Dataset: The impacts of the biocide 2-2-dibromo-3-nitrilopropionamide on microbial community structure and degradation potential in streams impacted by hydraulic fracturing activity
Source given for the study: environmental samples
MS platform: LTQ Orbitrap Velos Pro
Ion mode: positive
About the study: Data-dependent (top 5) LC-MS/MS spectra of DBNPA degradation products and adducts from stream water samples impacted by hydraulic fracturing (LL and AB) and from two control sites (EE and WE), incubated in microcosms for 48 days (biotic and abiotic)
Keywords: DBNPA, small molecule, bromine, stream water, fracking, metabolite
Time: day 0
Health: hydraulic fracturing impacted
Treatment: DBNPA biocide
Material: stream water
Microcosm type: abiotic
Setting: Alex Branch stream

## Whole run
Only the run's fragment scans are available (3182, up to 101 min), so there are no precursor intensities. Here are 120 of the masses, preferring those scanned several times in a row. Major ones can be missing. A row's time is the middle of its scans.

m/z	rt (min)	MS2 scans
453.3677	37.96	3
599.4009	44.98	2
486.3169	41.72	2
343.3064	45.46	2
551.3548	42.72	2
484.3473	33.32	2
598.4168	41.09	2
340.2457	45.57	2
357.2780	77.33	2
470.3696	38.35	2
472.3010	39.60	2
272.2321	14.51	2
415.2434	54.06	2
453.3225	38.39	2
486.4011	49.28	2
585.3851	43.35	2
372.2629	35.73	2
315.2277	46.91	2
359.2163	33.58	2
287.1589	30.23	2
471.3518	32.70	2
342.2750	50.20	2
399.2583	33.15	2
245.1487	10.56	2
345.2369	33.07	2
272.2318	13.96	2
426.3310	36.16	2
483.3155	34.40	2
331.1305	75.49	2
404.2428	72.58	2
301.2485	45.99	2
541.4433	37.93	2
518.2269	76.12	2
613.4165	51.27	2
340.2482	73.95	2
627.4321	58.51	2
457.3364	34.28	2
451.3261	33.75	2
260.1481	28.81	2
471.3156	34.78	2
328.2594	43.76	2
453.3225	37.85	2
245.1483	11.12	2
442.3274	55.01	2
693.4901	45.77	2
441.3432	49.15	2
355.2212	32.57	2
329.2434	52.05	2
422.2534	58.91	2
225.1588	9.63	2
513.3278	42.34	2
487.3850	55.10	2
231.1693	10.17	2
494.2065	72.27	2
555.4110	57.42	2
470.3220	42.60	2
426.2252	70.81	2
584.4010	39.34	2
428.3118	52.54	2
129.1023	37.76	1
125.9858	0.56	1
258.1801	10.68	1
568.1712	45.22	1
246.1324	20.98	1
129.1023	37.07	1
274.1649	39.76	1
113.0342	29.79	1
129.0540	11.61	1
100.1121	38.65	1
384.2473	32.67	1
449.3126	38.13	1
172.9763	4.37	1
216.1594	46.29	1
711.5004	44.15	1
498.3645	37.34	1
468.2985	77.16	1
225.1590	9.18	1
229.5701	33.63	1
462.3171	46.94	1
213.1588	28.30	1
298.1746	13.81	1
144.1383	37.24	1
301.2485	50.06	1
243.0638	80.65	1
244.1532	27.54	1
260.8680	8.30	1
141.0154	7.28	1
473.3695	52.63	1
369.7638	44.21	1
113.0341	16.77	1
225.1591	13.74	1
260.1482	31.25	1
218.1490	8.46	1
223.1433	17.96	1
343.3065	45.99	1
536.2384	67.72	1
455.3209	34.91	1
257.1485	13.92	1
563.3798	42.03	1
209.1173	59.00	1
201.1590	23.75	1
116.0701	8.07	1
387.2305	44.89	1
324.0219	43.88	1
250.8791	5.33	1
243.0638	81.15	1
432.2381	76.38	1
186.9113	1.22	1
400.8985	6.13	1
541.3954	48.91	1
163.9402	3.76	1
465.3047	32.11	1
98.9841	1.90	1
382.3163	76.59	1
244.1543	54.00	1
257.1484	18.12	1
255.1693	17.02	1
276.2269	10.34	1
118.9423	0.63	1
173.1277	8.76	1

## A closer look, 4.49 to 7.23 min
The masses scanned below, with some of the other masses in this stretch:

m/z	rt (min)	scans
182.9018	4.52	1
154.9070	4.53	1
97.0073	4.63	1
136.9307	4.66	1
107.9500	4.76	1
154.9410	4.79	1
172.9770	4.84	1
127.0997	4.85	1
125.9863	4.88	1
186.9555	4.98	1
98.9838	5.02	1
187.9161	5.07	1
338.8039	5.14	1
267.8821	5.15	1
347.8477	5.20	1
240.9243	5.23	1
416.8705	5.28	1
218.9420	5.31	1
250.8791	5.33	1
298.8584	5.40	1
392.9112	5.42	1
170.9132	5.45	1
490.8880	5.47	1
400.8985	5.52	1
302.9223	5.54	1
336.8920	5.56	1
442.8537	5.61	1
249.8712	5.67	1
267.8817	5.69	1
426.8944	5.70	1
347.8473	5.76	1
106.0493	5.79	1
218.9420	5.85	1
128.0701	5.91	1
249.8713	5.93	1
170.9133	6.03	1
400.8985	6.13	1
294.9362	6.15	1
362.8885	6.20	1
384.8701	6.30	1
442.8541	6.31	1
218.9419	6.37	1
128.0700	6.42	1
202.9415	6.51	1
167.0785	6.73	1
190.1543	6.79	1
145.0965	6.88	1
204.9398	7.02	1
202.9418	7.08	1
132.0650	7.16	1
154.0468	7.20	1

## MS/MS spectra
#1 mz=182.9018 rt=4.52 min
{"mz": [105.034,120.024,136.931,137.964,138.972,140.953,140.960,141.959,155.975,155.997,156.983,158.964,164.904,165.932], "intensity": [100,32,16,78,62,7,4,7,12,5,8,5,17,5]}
Reads as inorganic or metal-containing ion. (p = 0.80)

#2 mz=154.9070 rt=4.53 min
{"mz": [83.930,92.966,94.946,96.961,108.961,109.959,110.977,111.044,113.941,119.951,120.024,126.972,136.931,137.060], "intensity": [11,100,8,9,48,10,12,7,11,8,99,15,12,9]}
Reads as inorganic or metal-containing ion. (p = 0.80)

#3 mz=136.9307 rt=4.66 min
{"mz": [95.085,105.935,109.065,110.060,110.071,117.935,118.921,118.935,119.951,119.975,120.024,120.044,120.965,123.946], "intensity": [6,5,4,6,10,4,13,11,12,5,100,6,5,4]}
Neutral losses: H2O to 118.921.

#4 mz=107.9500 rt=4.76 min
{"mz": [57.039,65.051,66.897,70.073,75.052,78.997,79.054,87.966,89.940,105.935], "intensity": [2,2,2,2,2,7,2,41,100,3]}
Reads as inorganic or metal-containing ion. (p = 0.80)

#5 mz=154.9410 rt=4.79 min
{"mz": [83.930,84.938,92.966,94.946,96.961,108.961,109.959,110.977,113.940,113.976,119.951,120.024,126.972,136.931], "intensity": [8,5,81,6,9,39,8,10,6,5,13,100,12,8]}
Reads as inorganic or metal-containing ion. (p = 0.80)

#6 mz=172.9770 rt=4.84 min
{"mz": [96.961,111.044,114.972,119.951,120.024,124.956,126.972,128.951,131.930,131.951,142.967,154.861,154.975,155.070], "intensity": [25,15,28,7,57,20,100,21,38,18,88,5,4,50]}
Reads as iron adduct ion (FeC4H7NO3+). (p = 0.94)

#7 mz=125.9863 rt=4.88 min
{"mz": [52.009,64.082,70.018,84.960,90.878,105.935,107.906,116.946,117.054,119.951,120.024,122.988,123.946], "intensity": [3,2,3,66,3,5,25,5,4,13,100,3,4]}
Reads as inorganic or metal-containing ion. (p = 0.80)

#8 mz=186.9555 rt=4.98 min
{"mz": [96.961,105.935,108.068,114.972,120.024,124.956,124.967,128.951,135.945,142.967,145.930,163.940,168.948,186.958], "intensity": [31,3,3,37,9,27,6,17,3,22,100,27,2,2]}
Reads as inorganic or metal-containing ion. (p = 0.80)

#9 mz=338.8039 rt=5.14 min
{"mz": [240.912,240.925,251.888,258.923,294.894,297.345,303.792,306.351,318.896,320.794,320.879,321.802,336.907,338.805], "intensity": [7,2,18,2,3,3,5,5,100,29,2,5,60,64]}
Reads as inorganic or metal-containing ion. (p = 0.80)

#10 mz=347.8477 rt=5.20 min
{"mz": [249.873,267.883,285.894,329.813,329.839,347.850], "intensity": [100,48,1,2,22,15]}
Reads as inorganic or metal-containing ion. (p = 0.80)

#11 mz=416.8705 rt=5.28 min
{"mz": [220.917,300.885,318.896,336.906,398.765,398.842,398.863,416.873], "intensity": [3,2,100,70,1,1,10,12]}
Reads as inorganic or metal-containing ion. (p = 0.80)

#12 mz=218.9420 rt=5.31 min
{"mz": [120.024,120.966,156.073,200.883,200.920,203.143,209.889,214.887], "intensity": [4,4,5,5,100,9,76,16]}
Reads as inorganic or metal-containing ion. (p = 0.80)

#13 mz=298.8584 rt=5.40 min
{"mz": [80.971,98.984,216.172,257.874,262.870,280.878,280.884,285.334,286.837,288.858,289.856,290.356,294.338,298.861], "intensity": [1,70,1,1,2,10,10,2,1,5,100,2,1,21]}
Reads as inorganic or metal-containing ion. (p = 0.80)

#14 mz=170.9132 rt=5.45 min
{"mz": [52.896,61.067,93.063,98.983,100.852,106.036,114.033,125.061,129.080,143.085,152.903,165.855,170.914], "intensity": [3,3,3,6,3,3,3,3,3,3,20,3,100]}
Neutral losses: H2O to 152.903.

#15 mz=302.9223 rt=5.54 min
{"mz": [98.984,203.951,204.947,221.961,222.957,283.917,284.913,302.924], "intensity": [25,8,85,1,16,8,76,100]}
Reads as inorganic or metal-containing ion. (p = 0.80)

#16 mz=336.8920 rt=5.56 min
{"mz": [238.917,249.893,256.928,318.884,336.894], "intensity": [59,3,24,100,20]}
Tentative composition C5H3KN2O9PS+. (p = 0.66)

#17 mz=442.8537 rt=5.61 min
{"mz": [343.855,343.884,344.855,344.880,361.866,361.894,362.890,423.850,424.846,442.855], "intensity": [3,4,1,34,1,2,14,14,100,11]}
Reads as inorganic or metal-containing ion. (p = 0.80)

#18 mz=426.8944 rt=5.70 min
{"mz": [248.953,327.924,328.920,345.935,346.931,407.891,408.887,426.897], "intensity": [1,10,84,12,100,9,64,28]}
Reads as inorganic or metal-containing ion. (p = 0.80)

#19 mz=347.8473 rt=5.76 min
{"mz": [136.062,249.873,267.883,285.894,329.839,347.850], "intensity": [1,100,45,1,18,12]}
Reads as inorganic or metal-containing ion. (p = 0.80)

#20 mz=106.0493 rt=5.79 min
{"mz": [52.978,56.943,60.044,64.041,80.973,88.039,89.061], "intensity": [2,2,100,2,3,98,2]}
Ion C3H8NO3+, likely [M+H]+ of C3H7NO3; structure open. (p = 0.94).
Fragment ions: 60.044 = C2H6NO+ (loss of CH2O2); 88.039 = C3H6NO2+ (loss of H2O)
Structure candidates for C3H7NO3 [M+H]+, most likely first: SERINE, NC(CO)C(=O)O: 0.15; 1-amino-1,3-dihydroxypropan-2-one, NC(O)C(=O)CO: 0.07; 2,2-dihydroxypropanamide, CC(O)(O)C(N)=O: 0.06; 2-amino-2-hydroxypropanoic acid, CC(N)(O)C(=O)O: 0.04; (1-amino-1-hydroxyethyl) formate, CC(N)(O)OC=O: 0.03; something else: 0.65

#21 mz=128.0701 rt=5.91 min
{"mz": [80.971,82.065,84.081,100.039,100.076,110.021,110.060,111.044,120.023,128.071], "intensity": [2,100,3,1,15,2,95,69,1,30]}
Ion formula C6H10NO2+; adduct and structure open. (p = 1.00).
Fragment ions: 82.065 = C5H8N+ (loss of CH2O2); 100.076 = C5H10NO+ (loss of CO); 110.060 = C6H8NO+ (loss of H2O); 111.044 = C6H7O2+ (loss of NH3); 128.071 = C6H10NO2+ (precursor)

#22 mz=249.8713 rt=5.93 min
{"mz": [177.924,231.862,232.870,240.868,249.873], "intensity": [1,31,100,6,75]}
Reads as inorganic or metal-containing ion. (p = 0.80)

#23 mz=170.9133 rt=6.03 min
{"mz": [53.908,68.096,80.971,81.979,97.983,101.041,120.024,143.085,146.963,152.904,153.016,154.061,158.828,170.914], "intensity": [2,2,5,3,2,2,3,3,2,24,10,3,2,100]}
Neutral losses: H2O to 152.904.

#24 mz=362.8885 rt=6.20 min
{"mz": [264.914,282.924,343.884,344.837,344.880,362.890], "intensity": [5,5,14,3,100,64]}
Reads as inorganic or metal-containing ion. (p = 0.80)

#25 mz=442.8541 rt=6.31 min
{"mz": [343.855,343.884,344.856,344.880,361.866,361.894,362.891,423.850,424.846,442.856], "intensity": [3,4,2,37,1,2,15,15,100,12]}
Reads as inorganic or metal-containing ion. (p = 0.80)

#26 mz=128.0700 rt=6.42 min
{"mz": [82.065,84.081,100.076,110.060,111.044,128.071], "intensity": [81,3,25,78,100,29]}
Ion formula C6H10NO2+; adduct and structure open. (p = 1.00).
Fragment ions: 82.065 = C5H8N+ (loss of CH2O2); 100.076 = C5H10NO+ (loss of CO); 110.060 = C6H8NO+ (loss of H2O); 111.044 = C6H7O2+ (loss of NH3); 128.071 = C6H10NO2+ (precursor)

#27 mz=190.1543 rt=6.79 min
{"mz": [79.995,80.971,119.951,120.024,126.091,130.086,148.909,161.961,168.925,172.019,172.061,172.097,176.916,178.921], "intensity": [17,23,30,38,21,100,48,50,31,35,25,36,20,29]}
No annotation.

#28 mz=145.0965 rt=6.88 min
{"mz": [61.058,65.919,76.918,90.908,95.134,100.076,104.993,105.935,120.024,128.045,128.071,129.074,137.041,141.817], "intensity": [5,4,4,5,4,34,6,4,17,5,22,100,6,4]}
Ion C6H13N2O2+, likely [M+H]+ of C6H12N2O2; structure open. Some main peaks are unassigned, so the spectrum may be mixed.

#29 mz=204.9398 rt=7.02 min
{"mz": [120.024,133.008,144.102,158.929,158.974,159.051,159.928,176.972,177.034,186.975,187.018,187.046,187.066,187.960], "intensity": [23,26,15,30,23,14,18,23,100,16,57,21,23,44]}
Unassigned.

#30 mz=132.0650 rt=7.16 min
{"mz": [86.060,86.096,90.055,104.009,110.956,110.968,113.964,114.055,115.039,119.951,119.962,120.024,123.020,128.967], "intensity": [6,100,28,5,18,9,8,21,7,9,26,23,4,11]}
Ion C5H10NO3+, likely [M+H]+ of C5H9NO3; structure open. Some main peaks are unassigned, so the spectrum may be mixed.

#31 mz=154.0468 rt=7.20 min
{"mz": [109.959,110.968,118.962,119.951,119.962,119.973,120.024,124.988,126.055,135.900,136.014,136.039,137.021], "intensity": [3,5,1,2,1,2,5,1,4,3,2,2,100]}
Comes out with scan 30, and together they fit one molecule, C5H9NO3, as [M+H]+ there and [M+Na]+ here. So this ion is probably C5H9NNaO3+.
Fragment ions: 137.021 = C5H6NaO3+ (loss of NH3)

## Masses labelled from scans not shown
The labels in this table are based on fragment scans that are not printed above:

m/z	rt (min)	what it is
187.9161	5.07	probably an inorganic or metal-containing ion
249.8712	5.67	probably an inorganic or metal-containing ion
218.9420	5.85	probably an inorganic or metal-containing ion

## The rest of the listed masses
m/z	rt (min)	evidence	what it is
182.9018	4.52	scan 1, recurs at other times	probably an inorganic or metal-containing ion (perhaps background, or a peak's tail)
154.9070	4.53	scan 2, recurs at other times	probably an inorganic or metal-containing ion (perhaps background, or a peak's tail)
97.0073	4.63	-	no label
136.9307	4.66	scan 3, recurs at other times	no label (perhaps background, or a peak's tail)
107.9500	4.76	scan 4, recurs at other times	probably an inorganic or metal-containing ion (perhaps background, or a peak's tail)
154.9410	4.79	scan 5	probably an inorganic or metal-containing ion
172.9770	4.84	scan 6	probably an iron adduct ion
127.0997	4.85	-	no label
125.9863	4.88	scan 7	probably an inorganic or metal-containing ion
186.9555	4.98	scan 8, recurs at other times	probably an inorganic or metal-containing ion (perhaps background, or a peak's tail)
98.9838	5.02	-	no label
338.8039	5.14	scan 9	probably an inorganic or metal-containing ion
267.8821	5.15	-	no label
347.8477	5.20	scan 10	probably an inorganic or metal-containing ion
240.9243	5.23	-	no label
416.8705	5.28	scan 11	probably an inorganic or metal-containing ion
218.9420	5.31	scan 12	probably an inorganic or metal-containing ion
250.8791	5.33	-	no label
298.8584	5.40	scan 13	probably an inorganic or metal-containing ion
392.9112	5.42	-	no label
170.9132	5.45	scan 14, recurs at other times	no label (perhaps background, or a peak's tail)
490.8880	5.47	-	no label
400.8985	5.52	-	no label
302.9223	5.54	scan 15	probably an inorganic or metal-containing ion
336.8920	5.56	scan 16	tentatively C5H3KN2O9PS+
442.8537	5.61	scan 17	probably an inorganic or metal-containing ion
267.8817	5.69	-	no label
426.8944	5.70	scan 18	probably an inorganic or metal-containing ion
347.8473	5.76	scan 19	probably an inorganic or metal-containing ion
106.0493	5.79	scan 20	probably C3H7NO3 [M+H]+
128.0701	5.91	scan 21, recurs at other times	C6H10NO2+ (perhaps background, or a peak's tail)
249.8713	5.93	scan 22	probably an inorganic or metal-containing ion
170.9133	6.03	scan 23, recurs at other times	no label (perhaps background, or a peak's tail)
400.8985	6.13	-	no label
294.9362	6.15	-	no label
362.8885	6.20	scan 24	probably an inorganic or metal-containing ion
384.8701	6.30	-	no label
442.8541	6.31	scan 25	probably an inorganic or metal-containing ion
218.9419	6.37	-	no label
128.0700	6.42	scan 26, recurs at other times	C6H10NO2+ (perhaps background, or a peak's tail)
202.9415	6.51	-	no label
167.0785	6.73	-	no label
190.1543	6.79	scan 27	no label
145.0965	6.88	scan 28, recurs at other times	probably C6H12N2O2 [M+H]+ (the spectrum may be mixed) (perhaps background, or a peak's tail)
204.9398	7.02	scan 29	no label
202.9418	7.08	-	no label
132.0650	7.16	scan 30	probably C5H9NO3 [M+H]+ (the spectrum may be mixed)
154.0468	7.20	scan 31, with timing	probably [M+Na]+ of the molecule that gives 132.0650 (C5H9NO3)

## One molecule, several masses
- At 7.16 min, 2 masses probably come from one molecule, C5H9NO3: 132.0650 [M+H]+ and 154.0468 [M+Na]+.